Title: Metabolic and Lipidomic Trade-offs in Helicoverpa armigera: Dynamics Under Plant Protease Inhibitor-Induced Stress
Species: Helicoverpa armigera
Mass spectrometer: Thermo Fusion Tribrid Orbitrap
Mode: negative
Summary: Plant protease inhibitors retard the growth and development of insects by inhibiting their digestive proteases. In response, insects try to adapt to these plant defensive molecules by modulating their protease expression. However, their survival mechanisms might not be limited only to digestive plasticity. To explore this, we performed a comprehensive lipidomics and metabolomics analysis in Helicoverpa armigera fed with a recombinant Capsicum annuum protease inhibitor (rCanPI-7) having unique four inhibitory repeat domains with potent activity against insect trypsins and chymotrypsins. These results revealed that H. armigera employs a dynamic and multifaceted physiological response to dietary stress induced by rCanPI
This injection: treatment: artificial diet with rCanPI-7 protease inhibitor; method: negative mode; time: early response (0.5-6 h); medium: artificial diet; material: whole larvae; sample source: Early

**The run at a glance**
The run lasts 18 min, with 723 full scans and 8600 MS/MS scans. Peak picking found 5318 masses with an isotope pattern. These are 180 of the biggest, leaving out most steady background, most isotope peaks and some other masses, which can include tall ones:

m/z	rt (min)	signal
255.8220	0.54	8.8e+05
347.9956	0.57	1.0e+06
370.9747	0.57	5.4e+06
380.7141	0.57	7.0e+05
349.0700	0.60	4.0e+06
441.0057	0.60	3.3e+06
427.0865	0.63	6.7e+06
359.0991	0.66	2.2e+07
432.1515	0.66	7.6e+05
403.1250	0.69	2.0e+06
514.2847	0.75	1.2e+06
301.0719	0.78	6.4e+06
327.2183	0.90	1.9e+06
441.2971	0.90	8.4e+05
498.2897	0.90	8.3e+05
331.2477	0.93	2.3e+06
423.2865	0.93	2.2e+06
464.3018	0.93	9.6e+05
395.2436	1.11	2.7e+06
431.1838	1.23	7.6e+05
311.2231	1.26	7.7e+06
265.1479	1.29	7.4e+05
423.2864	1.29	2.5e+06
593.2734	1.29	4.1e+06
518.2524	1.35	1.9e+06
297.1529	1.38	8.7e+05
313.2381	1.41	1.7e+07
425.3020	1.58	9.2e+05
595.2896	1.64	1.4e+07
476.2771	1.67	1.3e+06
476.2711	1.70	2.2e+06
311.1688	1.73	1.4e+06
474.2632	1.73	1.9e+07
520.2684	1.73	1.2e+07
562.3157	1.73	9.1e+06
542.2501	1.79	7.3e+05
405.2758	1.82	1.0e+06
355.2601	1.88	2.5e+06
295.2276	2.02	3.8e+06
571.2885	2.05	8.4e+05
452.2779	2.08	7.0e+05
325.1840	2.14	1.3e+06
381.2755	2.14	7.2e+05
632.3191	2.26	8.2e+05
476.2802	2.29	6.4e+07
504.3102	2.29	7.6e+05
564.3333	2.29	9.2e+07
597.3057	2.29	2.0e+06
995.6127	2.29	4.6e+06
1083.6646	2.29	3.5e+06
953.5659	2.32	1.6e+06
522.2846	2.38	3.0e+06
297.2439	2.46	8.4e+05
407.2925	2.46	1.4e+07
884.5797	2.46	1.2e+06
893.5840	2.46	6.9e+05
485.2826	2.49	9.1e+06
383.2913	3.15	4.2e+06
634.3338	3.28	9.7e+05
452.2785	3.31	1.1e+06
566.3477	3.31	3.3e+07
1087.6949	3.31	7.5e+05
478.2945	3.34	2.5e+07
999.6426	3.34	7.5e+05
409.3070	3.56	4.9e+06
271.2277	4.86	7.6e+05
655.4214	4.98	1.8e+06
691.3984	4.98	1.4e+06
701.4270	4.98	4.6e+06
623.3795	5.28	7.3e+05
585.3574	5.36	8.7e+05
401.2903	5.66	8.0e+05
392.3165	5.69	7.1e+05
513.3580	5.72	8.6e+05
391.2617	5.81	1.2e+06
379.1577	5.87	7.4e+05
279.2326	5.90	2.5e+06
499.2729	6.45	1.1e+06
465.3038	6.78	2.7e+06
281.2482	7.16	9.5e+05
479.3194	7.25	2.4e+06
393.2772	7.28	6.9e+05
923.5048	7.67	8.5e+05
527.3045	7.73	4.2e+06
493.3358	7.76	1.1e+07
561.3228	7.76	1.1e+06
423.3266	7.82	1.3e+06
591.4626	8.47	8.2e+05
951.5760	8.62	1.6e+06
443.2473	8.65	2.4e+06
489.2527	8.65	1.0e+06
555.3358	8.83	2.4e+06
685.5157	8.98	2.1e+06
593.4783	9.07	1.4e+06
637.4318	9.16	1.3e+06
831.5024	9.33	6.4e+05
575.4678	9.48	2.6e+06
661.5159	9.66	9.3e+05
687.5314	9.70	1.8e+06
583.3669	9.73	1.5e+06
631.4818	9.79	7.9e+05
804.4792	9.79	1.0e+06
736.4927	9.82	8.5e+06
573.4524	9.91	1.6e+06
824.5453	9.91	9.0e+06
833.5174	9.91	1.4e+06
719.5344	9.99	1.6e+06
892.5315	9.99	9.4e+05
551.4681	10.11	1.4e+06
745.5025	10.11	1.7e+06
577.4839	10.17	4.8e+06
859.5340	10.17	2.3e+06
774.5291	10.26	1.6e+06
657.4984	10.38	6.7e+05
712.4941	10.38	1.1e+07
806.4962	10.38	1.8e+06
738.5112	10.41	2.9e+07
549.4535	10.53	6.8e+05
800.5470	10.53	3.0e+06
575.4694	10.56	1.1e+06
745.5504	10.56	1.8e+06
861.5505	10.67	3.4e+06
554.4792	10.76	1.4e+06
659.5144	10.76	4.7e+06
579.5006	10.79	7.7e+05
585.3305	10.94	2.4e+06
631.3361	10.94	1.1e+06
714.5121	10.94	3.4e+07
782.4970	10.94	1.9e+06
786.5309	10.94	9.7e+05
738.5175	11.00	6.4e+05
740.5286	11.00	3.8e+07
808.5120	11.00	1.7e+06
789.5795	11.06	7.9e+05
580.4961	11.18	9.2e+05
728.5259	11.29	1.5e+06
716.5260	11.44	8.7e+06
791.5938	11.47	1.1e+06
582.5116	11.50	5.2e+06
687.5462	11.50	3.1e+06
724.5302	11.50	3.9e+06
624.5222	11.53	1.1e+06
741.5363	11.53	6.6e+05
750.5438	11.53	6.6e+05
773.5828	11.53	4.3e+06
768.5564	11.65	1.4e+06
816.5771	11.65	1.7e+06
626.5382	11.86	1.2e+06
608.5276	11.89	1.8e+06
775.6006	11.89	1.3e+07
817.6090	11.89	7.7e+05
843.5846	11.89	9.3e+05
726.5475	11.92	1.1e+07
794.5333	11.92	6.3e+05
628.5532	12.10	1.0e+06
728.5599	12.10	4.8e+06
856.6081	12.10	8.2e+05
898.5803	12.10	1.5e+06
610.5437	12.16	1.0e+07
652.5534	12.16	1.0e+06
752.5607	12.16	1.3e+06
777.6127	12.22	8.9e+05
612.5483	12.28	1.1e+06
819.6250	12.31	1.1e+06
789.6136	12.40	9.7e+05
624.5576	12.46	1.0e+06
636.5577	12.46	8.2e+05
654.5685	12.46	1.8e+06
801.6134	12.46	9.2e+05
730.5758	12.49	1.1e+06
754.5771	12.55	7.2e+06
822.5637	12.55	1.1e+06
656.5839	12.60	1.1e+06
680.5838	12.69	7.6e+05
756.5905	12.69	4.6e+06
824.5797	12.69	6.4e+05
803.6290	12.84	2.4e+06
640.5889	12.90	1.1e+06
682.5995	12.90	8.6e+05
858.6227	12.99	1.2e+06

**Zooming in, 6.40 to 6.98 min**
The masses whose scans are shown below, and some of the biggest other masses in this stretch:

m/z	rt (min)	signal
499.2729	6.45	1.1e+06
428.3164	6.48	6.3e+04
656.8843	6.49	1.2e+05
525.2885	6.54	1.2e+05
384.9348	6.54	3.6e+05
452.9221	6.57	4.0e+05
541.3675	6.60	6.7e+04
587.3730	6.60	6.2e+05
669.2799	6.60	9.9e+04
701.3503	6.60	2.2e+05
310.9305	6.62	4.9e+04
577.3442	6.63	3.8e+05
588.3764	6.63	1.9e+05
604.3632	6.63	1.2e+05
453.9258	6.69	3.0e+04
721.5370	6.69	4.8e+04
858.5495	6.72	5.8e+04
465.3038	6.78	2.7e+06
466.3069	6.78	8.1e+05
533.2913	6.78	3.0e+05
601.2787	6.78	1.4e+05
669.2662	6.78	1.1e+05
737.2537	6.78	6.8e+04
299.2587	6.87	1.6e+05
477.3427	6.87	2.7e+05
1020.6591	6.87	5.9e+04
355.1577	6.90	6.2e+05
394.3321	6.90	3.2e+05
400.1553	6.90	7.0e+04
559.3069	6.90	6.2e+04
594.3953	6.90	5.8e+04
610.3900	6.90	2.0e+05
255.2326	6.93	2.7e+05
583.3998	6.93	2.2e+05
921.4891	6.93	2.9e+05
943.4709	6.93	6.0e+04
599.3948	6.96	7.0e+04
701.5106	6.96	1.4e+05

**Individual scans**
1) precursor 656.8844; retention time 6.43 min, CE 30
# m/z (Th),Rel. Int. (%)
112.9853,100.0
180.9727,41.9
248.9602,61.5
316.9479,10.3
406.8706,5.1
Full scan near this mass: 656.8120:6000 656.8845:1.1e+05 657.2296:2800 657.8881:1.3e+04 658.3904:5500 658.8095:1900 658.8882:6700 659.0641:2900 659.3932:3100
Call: Reads as inorganic or metal-containing ion. Estimated probability 0.80.

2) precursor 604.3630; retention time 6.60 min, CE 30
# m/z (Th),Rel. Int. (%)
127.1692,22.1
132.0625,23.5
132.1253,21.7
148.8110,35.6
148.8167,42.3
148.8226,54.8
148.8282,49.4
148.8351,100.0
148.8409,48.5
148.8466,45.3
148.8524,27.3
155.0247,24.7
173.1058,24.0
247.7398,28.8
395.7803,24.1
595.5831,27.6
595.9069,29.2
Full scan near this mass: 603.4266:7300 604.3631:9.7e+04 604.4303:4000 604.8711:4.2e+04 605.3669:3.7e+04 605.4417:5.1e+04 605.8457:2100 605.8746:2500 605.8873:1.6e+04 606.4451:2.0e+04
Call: Reads as multiply charged ion. This ion alone may not settle the call. Estimated probability 0.90.

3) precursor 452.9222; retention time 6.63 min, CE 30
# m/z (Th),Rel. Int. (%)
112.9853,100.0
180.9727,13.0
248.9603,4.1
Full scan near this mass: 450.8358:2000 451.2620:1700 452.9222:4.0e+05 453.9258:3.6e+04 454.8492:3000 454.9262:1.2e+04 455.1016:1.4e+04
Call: Probably not a sample metabolite as such: salt cluster ion, C7H7O14Na6-. Estimated probability 0.96.

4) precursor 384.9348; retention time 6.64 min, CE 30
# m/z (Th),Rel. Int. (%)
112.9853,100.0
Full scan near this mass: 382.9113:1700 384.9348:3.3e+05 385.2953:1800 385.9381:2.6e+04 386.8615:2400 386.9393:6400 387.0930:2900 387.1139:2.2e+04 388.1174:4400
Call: Probably not a sample metabolite as such: salt cluster ion, C6O6F9Na2-. Estimated probability 0.96.

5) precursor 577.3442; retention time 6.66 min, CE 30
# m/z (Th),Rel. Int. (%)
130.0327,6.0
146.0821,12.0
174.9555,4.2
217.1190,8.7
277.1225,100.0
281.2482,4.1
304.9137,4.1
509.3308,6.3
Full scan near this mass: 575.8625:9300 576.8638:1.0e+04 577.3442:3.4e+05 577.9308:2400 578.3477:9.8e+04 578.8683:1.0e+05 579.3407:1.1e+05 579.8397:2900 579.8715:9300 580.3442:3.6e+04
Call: Likely formula C29H54N2O5S ([M+Cl]-, ion C29H54ClN2O5S-). This ion alone may not settle the call. Estimated probability 0.84.
Peak assignments:
- m/z 130.0327 C5H8NOS-
- m/z 146.0821 C6H12NO3-
- m/z 174.9555 C4ClN2O4-
- m/z 217.1190 C9H17N2O4-
- m/z 281.2482 C18H33O2-

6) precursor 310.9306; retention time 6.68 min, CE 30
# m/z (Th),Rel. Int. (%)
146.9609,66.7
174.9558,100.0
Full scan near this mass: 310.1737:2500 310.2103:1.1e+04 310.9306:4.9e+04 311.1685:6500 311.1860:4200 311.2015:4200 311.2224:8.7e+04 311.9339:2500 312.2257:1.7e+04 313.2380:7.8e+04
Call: Reads as inorganic or metal-containing ion. Estimated probability 0.65. The spectrum may be mixed.

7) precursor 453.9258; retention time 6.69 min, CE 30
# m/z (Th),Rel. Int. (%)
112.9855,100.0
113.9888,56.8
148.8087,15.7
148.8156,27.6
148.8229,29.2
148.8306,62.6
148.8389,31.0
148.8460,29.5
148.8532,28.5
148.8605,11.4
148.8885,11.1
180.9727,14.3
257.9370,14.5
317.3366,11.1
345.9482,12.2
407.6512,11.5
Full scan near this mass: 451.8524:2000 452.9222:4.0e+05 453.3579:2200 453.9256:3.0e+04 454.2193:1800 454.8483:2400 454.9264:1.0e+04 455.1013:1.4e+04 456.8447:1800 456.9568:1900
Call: Reads as inorganic or metal-containing ion. Estimated probability 0.80.

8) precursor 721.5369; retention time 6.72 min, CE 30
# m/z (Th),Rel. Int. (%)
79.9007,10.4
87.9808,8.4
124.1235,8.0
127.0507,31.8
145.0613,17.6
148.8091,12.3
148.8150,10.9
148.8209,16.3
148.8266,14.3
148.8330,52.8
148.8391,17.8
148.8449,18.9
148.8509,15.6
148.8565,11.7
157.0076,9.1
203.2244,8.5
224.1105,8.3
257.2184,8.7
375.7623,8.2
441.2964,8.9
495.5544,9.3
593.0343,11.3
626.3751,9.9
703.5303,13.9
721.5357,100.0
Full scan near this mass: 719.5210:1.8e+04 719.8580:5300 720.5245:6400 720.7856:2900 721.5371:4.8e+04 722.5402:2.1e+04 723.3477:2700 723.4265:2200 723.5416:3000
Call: Not annotated.

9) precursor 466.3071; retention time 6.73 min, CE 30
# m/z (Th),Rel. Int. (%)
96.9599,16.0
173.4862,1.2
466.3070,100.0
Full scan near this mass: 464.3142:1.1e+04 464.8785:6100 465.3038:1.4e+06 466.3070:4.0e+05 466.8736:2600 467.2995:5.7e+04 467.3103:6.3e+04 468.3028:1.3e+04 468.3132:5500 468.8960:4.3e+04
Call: Likely formula C27H46O4S ([M-H]-, ion C27H45O4S-). What was isolated is the M+1 isotope of that ion. Estimated probability 0.74.

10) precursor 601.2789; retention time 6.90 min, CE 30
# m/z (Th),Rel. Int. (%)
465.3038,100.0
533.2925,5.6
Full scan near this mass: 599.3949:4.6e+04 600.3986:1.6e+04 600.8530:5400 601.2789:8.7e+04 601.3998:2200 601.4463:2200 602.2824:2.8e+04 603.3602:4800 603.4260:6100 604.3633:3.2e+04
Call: Candidate ion formulas, none certain: C28H45N2O10S-, score 0.10.

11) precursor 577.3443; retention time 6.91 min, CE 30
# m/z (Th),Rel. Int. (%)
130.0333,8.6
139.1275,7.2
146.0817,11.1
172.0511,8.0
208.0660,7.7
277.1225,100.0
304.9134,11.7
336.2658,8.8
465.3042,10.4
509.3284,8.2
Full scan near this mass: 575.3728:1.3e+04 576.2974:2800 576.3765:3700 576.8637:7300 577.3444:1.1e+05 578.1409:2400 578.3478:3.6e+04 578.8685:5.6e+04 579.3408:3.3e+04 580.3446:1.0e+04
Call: Likely formula C29H54N2O5S ([M+Cl]-, ion C29H54ClN2O5S-). This ion alone may not settle the call. Estimated probability 0.75.
Peak assignments:
- m/z 130.0333 C5H8NOS-
- m/z 146.0817 C6H12NO3-
- m/z 336.2658 C18H39ClNO2-
- m/z 465.3042 C27H45O4S-

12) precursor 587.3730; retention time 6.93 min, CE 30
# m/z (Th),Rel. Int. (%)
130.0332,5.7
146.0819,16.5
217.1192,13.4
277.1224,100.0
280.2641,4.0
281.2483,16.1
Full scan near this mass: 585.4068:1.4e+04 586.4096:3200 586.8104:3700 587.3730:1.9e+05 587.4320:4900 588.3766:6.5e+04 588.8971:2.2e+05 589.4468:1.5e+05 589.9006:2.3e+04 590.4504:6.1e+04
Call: This mass peaks at the same time as that of scan 5, and the two masses fit one molecule, C29H54N2O5S, as [M+Cl]- there and [M+HCOO]- here. That would make the ion C30H55N2O7S-.
Chance of each structure for C29H54N2O5S [M+HCOO]-:
- 19% CCCCCCCCC=CCCCCCCCC(=O)SCCNC(=O)CCNC(=O)C(O)C(C)(C)CO (in silico)
- 81% something else
Peak assignments:
- m/z 130.0332 C5H8NOS-
- m/z 146.0819 C6H12NO3-
- m/z 217.1192 C9H17N2O4-
- m/z 280.2641 C18H34NO-
- m/z 281.2483 C18H33O2-

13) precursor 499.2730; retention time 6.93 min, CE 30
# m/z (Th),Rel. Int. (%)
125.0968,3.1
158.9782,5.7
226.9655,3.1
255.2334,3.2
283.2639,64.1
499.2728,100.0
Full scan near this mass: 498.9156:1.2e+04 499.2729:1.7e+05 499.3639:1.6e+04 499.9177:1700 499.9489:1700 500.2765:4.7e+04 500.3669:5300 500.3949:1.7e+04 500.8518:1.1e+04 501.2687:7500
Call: Ion formula probably C26H43O7S-. Estimated probability 0.51.
Peak assignments:
- m/z 125.0968 C8H13O-
- m/z 255.2334 C16H31O2-
- m/z 283.2639 C18H35O2-
- m/z 499.2728 C26H43O7S- precursor

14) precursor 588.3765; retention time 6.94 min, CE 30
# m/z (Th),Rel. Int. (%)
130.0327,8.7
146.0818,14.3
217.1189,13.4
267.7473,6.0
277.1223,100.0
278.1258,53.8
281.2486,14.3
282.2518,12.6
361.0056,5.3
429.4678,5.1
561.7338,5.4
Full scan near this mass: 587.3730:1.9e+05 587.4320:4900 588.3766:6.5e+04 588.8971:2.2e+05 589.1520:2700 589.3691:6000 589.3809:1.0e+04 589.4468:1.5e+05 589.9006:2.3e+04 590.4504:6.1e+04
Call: Ion formula probably C30H55N2O7S-. What was isolated is the M+1 isotope of that ion. Estimated probability 0.76. The spectrum may be mixed.

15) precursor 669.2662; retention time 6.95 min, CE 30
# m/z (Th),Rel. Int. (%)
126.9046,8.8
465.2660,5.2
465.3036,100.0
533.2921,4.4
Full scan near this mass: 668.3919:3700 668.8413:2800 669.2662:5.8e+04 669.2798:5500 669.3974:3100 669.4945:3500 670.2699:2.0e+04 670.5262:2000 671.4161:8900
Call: Candidate ion formulas, none certain: C34H41N2O12-, score 0.15.

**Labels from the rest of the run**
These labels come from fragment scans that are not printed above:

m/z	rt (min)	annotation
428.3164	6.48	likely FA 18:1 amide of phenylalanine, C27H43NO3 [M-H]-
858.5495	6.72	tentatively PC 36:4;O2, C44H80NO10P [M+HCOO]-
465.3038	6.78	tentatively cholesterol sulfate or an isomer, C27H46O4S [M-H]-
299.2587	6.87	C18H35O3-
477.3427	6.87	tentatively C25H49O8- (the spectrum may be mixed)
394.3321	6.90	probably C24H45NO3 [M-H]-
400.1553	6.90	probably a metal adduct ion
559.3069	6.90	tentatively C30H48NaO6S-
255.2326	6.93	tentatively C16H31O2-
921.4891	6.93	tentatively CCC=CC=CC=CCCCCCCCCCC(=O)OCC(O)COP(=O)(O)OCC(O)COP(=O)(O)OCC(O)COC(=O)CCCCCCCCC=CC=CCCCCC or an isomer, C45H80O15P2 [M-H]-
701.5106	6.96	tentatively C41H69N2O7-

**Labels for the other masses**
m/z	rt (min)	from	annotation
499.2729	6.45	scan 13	tentatively C26H43O7S-
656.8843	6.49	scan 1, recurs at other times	probably an inorganic or metal-containing ion (perhaps background, or a peak's tail)
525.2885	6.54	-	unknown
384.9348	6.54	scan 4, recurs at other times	probably a salt cluster ion (perhaps background, or a peak's tail)
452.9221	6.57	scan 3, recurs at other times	probably a salt cluster ion (perhaps background, or a peak's tail)
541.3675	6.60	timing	probably [M-H]- of the molecule that gives 587.3730 (C29H54N2O5S)
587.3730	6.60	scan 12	probably C29H54N2O5S [M+HCOO]-
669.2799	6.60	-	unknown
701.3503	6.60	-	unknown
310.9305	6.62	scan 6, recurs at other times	probably an inorganic or metal-containing ion (perhaps background, or a peak's tail)
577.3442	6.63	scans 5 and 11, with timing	probably [M+Cl]- of the molecule that gives 587.3730 (C29H54N2O5S)
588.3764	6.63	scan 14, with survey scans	probably an isotope peak of 587.3730
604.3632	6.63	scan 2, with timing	probably [M+NO3]- of the molecule that gives 587.3730 (C29H54N2O5S)
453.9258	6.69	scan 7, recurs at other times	probably an inorganic or metal-containing ion (perhaps background, or a peak's tail)
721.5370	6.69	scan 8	unknown
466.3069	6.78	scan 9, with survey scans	probably an isotope peak of 465.3038
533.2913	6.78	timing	probably [M-H+HCOONa]- of the molecule that gives 465.3038 (tentatively cholesterol sulfate or an isomer)
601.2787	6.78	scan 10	unknown
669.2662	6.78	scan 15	unknown
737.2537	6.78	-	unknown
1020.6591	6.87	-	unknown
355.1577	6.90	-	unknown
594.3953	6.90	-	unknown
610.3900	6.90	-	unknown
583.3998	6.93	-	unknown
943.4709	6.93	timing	probably [M+Na-2H]- of the molecule that gives 921.4891 (C45H80O15P2)
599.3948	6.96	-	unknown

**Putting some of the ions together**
- At 6.60 min, 4 masses probably come from one molecule, C29H54N2O5S: 587.3730 [M+HCOO]-, 541.3675 [M-H]-, 577.3442 [M+Cl]- and 604.3632 [M+NO3]-.
- At 6.78 min, 2 masses probably come from one molecule, tentatively cholesterol sulfate or an isomer (C27H46O4S): 465.3038 [M-H]- and 533.2913 [M-H+HCOONa]-.
- At 6.93 min, 2 masses probably come from one molecule, tentatively CCC=CC=CC=CCCCCCCCCCC(=O)OCC(O)COP(=O)(O)OCC(O)COP(=O)(O)OCC(O)COC(=O)CCCCCCCCC=CC=CCCCCC or an isomer (C45H80O15P2): 921.4891 [M-H]- and 943.4709 [M+Na-2H]-.